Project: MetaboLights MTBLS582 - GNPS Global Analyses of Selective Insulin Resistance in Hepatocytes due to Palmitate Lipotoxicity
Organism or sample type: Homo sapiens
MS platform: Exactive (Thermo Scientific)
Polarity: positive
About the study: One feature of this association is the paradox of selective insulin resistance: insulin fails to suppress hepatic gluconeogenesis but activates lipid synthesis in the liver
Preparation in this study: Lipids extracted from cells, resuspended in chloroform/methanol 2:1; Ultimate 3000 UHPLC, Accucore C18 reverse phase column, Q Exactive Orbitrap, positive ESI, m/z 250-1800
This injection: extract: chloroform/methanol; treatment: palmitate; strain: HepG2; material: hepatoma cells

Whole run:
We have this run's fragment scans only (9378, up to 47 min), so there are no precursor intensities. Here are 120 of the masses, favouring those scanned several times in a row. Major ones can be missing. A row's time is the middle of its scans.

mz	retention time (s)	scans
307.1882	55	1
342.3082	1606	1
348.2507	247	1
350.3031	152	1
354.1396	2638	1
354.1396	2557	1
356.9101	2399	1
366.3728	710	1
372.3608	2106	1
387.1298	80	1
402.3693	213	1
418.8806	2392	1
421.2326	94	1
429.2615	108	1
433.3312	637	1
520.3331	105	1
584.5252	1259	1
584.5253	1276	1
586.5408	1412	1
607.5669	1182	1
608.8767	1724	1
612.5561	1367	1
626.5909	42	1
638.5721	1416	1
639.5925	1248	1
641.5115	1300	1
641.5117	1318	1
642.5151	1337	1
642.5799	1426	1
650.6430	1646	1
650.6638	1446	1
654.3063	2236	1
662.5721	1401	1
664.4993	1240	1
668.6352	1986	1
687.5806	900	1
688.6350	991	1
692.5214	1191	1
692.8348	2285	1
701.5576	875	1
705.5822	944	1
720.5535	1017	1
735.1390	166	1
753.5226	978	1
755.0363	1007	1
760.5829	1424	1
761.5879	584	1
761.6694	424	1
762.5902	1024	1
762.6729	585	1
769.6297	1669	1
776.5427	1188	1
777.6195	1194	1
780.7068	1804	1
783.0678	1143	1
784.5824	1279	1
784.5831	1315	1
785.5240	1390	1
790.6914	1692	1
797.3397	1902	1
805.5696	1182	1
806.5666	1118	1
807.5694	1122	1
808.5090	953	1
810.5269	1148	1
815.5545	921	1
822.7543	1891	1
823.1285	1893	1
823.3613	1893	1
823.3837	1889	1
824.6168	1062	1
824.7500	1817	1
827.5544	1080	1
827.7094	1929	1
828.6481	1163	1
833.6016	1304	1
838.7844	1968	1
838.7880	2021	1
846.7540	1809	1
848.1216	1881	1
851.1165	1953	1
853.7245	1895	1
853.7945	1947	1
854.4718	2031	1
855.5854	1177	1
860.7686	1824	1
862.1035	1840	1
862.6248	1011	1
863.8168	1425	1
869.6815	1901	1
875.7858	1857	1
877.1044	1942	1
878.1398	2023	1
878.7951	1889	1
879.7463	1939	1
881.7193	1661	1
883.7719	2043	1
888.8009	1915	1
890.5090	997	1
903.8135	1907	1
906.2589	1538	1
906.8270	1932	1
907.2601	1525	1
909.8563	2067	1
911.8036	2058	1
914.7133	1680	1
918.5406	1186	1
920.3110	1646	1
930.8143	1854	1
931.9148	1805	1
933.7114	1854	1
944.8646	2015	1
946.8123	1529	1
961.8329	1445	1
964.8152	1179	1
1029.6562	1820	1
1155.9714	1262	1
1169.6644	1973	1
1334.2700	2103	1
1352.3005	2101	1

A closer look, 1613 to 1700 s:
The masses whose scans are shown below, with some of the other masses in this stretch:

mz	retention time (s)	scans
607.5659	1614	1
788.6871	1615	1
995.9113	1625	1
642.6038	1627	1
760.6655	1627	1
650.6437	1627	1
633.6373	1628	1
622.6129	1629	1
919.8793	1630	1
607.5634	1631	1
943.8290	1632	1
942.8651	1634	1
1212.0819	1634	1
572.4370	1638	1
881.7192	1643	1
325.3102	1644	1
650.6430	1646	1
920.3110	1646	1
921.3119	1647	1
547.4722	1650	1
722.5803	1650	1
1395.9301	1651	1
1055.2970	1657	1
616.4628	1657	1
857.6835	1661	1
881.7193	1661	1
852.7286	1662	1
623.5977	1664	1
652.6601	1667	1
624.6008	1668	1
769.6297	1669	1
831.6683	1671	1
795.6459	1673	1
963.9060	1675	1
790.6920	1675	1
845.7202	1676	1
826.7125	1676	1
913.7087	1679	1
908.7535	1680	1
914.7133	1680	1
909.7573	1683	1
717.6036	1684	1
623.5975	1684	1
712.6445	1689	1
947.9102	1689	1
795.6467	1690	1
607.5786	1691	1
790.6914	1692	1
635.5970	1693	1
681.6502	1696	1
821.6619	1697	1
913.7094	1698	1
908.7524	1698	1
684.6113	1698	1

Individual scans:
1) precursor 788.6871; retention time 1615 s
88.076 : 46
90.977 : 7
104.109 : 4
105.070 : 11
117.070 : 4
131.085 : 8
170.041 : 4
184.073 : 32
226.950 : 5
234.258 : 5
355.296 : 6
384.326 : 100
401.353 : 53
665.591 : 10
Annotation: By mass alone: 105.070 C8H9+, 88.076 C4H10NO+. Formula: undetermined. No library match.

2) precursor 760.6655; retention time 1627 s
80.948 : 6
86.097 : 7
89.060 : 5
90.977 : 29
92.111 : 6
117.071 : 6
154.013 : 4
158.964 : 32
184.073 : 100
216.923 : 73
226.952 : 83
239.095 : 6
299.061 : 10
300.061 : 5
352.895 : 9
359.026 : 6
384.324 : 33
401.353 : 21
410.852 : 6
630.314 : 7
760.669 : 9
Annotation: By mass alone: 117.071 C9H9+, 86.097 C5H12N+. Formula: undetermined. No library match.

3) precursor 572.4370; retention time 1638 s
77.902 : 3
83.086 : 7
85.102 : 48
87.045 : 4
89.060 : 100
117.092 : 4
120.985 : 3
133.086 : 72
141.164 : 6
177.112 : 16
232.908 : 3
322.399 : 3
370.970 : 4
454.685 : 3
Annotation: Tentatively CCCCCCCCCCOCCOCCOCCOCCOCCOCCOCCOCCOCCO or a related isomer (C28H58O10, [M+NH4]+). Class: Organooxygen compounds.
Ranked candidates for C28H58O10 [M+NH4]+:
- CCCCCCCCCCOCCOCCOCCOCCOCCOCCOCCOCCOCCO, p=0.32
- CC(C)CCCCCCCOCCOCCOCCOCCOCCOCCOCCOCCOCCO, p=0.04
- none of these, p=0.64
Peaks:
- 141.164 C10H21+
- 133.086 C6H13O3+
- 117.092 C6H13O2+
- 89.060 C4H9O2+
- 85.102 C6H13+
- 83.086 C6H11+

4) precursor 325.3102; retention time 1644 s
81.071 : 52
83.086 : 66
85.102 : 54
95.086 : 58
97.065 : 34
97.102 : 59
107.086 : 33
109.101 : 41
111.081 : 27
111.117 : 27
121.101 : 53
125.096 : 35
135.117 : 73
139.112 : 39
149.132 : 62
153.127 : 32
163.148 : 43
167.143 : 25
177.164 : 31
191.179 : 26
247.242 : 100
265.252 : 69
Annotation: By mass alone: 125.096 C8H13O+, 121.101 C9H13+, 111.117 C8H15+, 111.081 C7H11O+, 109.101 C8H13+, 107.086 C8H11+, 97.102 C7H13+, 97.065 C6H9O+, 95.086 C7H11+, 85.102 C6H13+, 83.086 C6H11+, 81.071 C6H9+. Formula: undetermined. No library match.

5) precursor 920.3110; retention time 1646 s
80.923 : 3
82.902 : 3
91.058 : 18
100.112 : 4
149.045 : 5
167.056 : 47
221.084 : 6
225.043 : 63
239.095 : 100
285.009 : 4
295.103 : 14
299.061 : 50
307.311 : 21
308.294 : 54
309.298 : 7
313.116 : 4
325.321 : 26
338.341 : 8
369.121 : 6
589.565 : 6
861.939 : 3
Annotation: Likely siloxane background ion.

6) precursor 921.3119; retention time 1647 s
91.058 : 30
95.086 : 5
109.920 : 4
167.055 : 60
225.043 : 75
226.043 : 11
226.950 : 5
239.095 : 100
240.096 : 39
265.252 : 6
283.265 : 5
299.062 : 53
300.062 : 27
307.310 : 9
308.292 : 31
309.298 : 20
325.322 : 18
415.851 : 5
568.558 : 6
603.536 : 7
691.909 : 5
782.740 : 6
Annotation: Likely siloxane background ion.

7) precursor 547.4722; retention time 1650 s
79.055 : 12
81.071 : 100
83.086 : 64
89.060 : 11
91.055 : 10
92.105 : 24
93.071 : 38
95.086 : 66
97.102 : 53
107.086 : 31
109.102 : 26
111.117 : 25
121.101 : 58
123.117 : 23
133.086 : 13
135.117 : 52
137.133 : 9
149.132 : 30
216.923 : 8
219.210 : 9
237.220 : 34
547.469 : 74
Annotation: By mass alone: 137.133 C10H17+, 135.117 C10H15+, 121.101 C9H13+, 111.117 C8H15+, 109.102 C8H13+, 107.086 C8H11+, 97.102 C7H13+, 95.086 C7H11+, 93.071 C7H9+, 91.055 C7H7+, 89.060 C4H9O2+, 83.086 C6H11+, 81.071 C6H9+, 79.055 C6H7+. Formula: undetermined. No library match. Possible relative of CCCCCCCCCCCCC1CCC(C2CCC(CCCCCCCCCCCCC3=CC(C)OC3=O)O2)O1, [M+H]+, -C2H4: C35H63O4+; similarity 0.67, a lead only.

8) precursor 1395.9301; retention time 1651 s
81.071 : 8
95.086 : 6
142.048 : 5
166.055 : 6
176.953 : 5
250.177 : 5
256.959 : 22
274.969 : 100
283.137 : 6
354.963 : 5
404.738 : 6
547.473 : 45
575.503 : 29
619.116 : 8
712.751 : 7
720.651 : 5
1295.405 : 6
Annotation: By mass alone: 95.086 C7H11+, 81.071 C6H9+. Formula: undetermined. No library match.

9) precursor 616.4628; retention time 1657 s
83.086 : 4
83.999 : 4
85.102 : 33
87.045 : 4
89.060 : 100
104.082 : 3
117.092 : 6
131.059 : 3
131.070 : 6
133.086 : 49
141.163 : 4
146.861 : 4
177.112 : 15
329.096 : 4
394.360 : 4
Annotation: Tentatively CCCCCCCCCCOCCOCCOCCOCCOCCOCCOCCOCCOCCOCCO or a related isomer (C30H62O11, [M+NH4]+). Class: Organooxygen compounds.
Ranked candidates for C30H62O11 [M+NH4]+:
- CCCCCCCCCCOCCOCCOCCOCCOCCOCCOCCOCCOCCOCCO, p=0.36
- none of these, p=0.64
Peaks:
- 133.086 C6H13O3+
- 131.070 C6H11O3+
- 117.092 C6H13O2+
- 89.060 C4H9O2+
- 85.102 C6H13+

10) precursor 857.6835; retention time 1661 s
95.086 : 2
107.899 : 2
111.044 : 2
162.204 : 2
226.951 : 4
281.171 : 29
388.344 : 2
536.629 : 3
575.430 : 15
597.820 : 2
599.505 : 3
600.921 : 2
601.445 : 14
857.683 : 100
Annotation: Ion formula probably C51H94NaO8+. Another ion of the same compound would help confirm this.

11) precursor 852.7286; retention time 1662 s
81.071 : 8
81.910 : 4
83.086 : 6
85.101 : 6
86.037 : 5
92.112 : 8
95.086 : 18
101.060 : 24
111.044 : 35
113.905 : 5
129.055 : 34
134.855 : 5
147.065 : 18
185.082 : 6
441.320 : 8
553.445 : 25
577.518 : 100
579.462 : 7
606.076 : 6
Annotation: By mass alone: 129.055 C6H9O3+, 111.044 C6H7O2+, 101.060 C5H9O2+, 95.086 C7H11+, 85.101 C6H13+, 83.086 C6H11+, 81.071 C6H9+. Formula: undetermined. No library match.

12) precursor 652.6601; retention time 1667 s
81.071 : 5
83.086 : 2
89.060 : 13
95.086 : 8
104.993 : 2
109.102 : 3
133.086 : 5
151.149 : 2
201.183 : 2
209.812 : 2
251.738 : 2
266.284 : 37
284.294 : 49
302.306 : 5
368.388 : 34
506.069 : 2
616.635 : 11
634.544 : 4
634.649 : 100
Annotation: Ion formula C42H86NO3+; adduct and structure open. This scan alone may not settle the call.

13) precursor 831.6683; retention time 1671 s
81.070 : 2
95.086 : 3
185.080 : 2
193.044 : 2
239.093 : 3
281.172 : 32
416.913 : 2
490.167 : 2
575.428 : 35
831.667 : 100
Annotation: Ion formula probably C49H92NaO8+. Another ion of the same compound would help confirm this.

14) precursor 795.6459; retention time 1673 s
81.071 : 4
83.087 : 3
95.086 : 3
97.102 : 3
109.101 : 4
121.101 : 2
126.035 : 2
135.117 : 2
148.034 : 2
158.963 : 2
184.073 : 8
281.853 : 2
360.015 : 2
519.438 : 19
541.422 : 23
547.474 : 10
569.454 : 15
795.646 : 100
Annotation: By mass alone: 135.117 C10H15+, 121.101 C9H13+, 109.101 C8H13+, 97.102 C7H13+, 95.086 C7H11+, 81.071 C6H9+. Formula: undetermined. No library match.

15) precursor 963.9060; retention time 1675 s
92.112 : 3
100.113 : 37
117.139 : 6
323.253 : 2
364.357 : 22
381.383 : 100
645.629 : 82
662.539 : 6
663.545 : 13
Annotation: By mass alone: 117.139 C6H17N2+, 100.113 C6H14N+. Formula: undetermined. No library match.

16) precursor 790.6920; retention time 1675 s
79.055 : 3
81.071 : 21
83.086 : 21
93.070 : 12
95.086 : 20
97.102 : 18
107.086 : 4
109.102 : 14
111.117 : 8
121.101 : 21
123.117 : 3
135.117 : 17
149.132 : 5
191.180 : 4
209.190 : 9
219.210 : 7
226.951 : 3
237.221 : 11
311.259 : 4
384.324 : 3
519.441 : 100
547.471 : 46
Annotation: triacylglycerol; TG 46:3; C49H88O6; [M+NH4]+.
Peaks:
- 209.190 C14H25O+
- 149.132 C11H17+
- 135.117 C10H15+
- 121.101 C9H13+
- 111.117 C8H15+
- 109.102 C8H13+
- 107.086 C8H11+
- 97.102 C7H13+
- 95.086 C7H11+
- 93.070 C7H9+
- 83.086 C6H11+
- 81.071 C6H9+

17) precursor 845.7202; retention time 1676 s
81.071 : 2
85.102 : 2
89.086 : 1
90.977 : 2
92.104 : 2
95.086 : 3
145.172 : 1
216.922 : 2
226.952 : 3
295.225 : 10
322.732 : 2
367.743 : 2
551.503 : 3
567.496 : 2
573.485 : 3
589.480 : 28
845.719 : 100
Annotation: By mass alone: 95.086 C7H11+, 85.102 C6H13+. Formula: undetermined. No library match.

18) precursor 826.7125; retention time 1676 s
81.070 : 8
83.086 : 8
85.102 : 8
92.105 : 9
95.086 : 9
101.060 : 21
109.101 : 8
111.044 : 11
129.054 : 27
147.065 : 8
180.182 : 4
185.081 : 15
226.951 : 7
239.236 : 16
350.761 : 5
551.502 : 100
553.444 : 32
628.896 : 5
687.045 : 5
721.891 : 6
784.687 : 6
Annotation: By mass alone: 111.044 C6H7O2+, 109.101 C8H13+, 101.060 C5H9O2+, 95.086 C7H11+, 85.102 C6H13+, 83.086 C6H11+, 81.070 C6H9+. Formula: undetermined. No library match.

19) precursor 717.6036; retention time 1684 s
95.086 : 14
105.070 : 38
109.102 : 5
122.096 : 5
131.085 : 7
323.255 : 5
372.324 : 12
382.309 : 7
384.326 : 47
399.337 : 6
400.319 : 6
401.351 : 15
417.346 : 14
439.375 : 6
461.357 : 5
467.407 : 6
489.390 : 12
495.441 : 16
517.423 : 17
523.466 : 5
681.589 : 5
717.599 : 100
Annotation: By mass alone: 109.102 C8H13+, 105.070 C8H9+, 95.086 C7H11+. Formula: undetermined. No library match.

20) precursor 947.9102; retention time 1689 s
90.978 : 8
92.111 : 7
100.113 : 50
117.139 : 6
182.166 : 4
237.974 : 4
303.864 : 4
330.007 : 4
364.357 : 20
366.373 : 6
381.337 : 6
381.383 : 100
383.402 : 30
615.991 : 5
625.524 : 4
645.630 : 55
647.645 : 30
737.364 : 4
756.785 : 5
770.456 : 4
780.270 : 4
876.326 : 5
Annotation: By mass alone: 117.139 C6H17N2+, 100.113 C6H14N+. Formula: undetermined. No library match.

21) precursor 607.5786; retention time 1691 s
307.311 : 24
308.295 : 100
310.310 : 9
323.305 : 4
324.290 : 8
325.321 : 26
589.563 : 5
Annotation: C38H75N2O3+; most likely C38H74N2O3 as [M+H]+. No structure assigned.

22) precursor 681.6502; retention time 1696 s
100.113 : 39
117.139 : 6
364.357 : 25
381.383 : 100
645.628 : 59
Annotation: By mass alone: 117.139 C6H17N2+, 100.113 C6H14N+. Formula: undetermined. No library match.

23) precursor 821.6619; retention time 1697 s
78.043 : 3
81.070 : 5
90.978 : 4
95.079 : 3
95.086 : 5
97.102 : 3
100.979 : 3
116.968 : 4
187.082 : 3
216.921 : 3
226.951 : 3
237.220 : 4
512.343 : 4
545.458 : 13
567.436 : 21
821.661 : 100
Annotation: By mass alone: 97.102 C7H13+, 95.086 C7H11+, 81.070 C6H9+. Formula: undetermined. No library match.

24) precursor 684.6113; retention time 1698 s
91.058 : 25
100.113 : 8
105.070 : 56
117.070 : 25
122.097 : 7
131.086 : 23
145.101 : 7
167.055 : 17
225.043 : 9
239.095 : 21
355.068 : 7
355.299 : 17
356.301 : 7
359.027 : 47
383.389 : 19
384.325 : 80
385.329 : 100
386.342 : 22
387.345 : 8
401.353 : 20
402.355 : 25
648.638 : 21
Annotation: Mass differences fit HCl to 648.638. By mass alone: 145.101 C11H13+, 131.086 C10H11+, 122.097 C8H12N+, 117.070 C9H9+, 105.070 C8H9+, 100.113 C6H14N+. Formula: undetermined. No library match.

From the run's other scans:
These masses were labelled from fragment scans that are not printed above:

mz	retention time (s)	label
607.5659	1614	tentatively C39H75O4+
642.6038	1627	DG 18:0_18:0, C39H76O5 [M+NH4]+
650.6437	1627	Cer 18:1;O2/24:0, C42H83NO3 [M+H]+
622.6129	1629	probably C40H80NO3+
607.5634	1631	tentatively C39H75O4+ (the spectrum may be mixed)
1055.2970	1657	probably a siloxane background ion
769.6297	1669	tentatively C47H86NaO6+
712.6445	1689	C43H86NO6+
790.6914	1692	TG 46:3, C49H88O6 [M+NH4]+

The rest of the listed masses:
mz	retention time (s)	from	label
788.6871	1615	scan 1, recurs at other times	unknown (perhaps background, or a peak's tail)
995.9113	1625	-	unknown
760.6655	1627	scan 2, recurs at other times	unknown (perhaps background, or a peak's tail)
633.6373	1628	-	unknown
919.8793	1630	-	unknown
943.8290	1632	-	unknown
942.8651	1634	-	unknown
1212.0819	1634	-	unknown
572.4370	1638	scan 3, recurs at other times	tentatively CCCCCCCCCCOCCOCCOCCOCCOCCOCCOCCOCCOCCO or an isomer, C28H58O10 [M+NH4]+, usually a lab contaminant (perhaps background, or a peak's tail)
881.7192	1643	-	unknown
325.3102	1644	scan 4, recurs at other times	unknown (perhaps background, or a peak's tail)
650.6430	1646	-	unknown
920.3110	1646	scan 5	probably a siloxane background ion
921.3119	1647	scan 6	probably a siloxane background ion
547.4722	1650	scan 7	unknown
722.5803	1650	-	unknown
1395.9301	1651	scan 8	unknown
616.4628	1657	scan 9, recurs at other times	tentatively CCCCCCCCCCOCCOCCOCCOCCOCCOCCOCCOCCOCCOCCO or an isomer, C30H62O11 [M+NH4]+, usually a lab contaminant (perhaps background, or a peak's tail)
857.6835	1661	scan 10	tentatively C51H94NaO8+
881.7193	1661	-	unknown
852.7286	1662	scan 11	unknown
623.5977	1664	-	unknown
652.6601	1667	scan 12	probably C42H86NO3+
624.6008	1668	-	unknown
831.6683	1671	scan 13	tentatively C49H92NaO8+
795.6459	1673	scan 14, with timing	probably [M+Na]+ of the molecule that gives 790.6920 (TG 46:3)
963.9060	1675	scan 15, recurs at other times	unknown (perhaps background, or a peak's tail)
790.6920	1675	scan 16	TG 46:3, C49H88O6 [M+NH4]+
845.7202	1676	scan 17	unknown
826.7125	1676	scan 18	unknown
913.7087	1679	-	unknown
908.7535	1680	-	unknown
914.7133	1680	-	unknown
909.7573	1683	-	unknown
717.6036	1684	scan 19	unknown
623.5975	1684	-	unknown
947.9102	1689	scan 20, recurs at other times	unknown (perhaps background, or a peak's tail)
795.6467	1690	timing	probably [M+Na]+ of the molecule that gives 790.6914 (TG 46:3)
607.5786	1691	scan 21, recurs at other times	probably C38H74N2O3 [M+H]+ (perhaps background, or a peak's tail)
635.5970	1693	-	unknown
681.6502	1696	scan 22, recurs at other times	unknown (perhaps background, or a peak's tail)
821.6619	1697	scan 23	unknown
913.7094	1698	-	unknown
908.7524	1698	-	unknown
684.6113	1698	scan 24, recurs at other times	unknown (perhaps background, or a peak's tail)

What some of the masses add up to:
- At 1675 s, 2 masses probably come from one molecule, TG 46:3 (C49H88O6): 790.6920 [M+NH4]+ and 795.6459 [M+Na]+.
- At 1692 s, 2 masses probably come from one molecule, TG 46:3 (C49H88O6): 790.6914 [M+NH4]+ and 795.6467 [M+Na]+.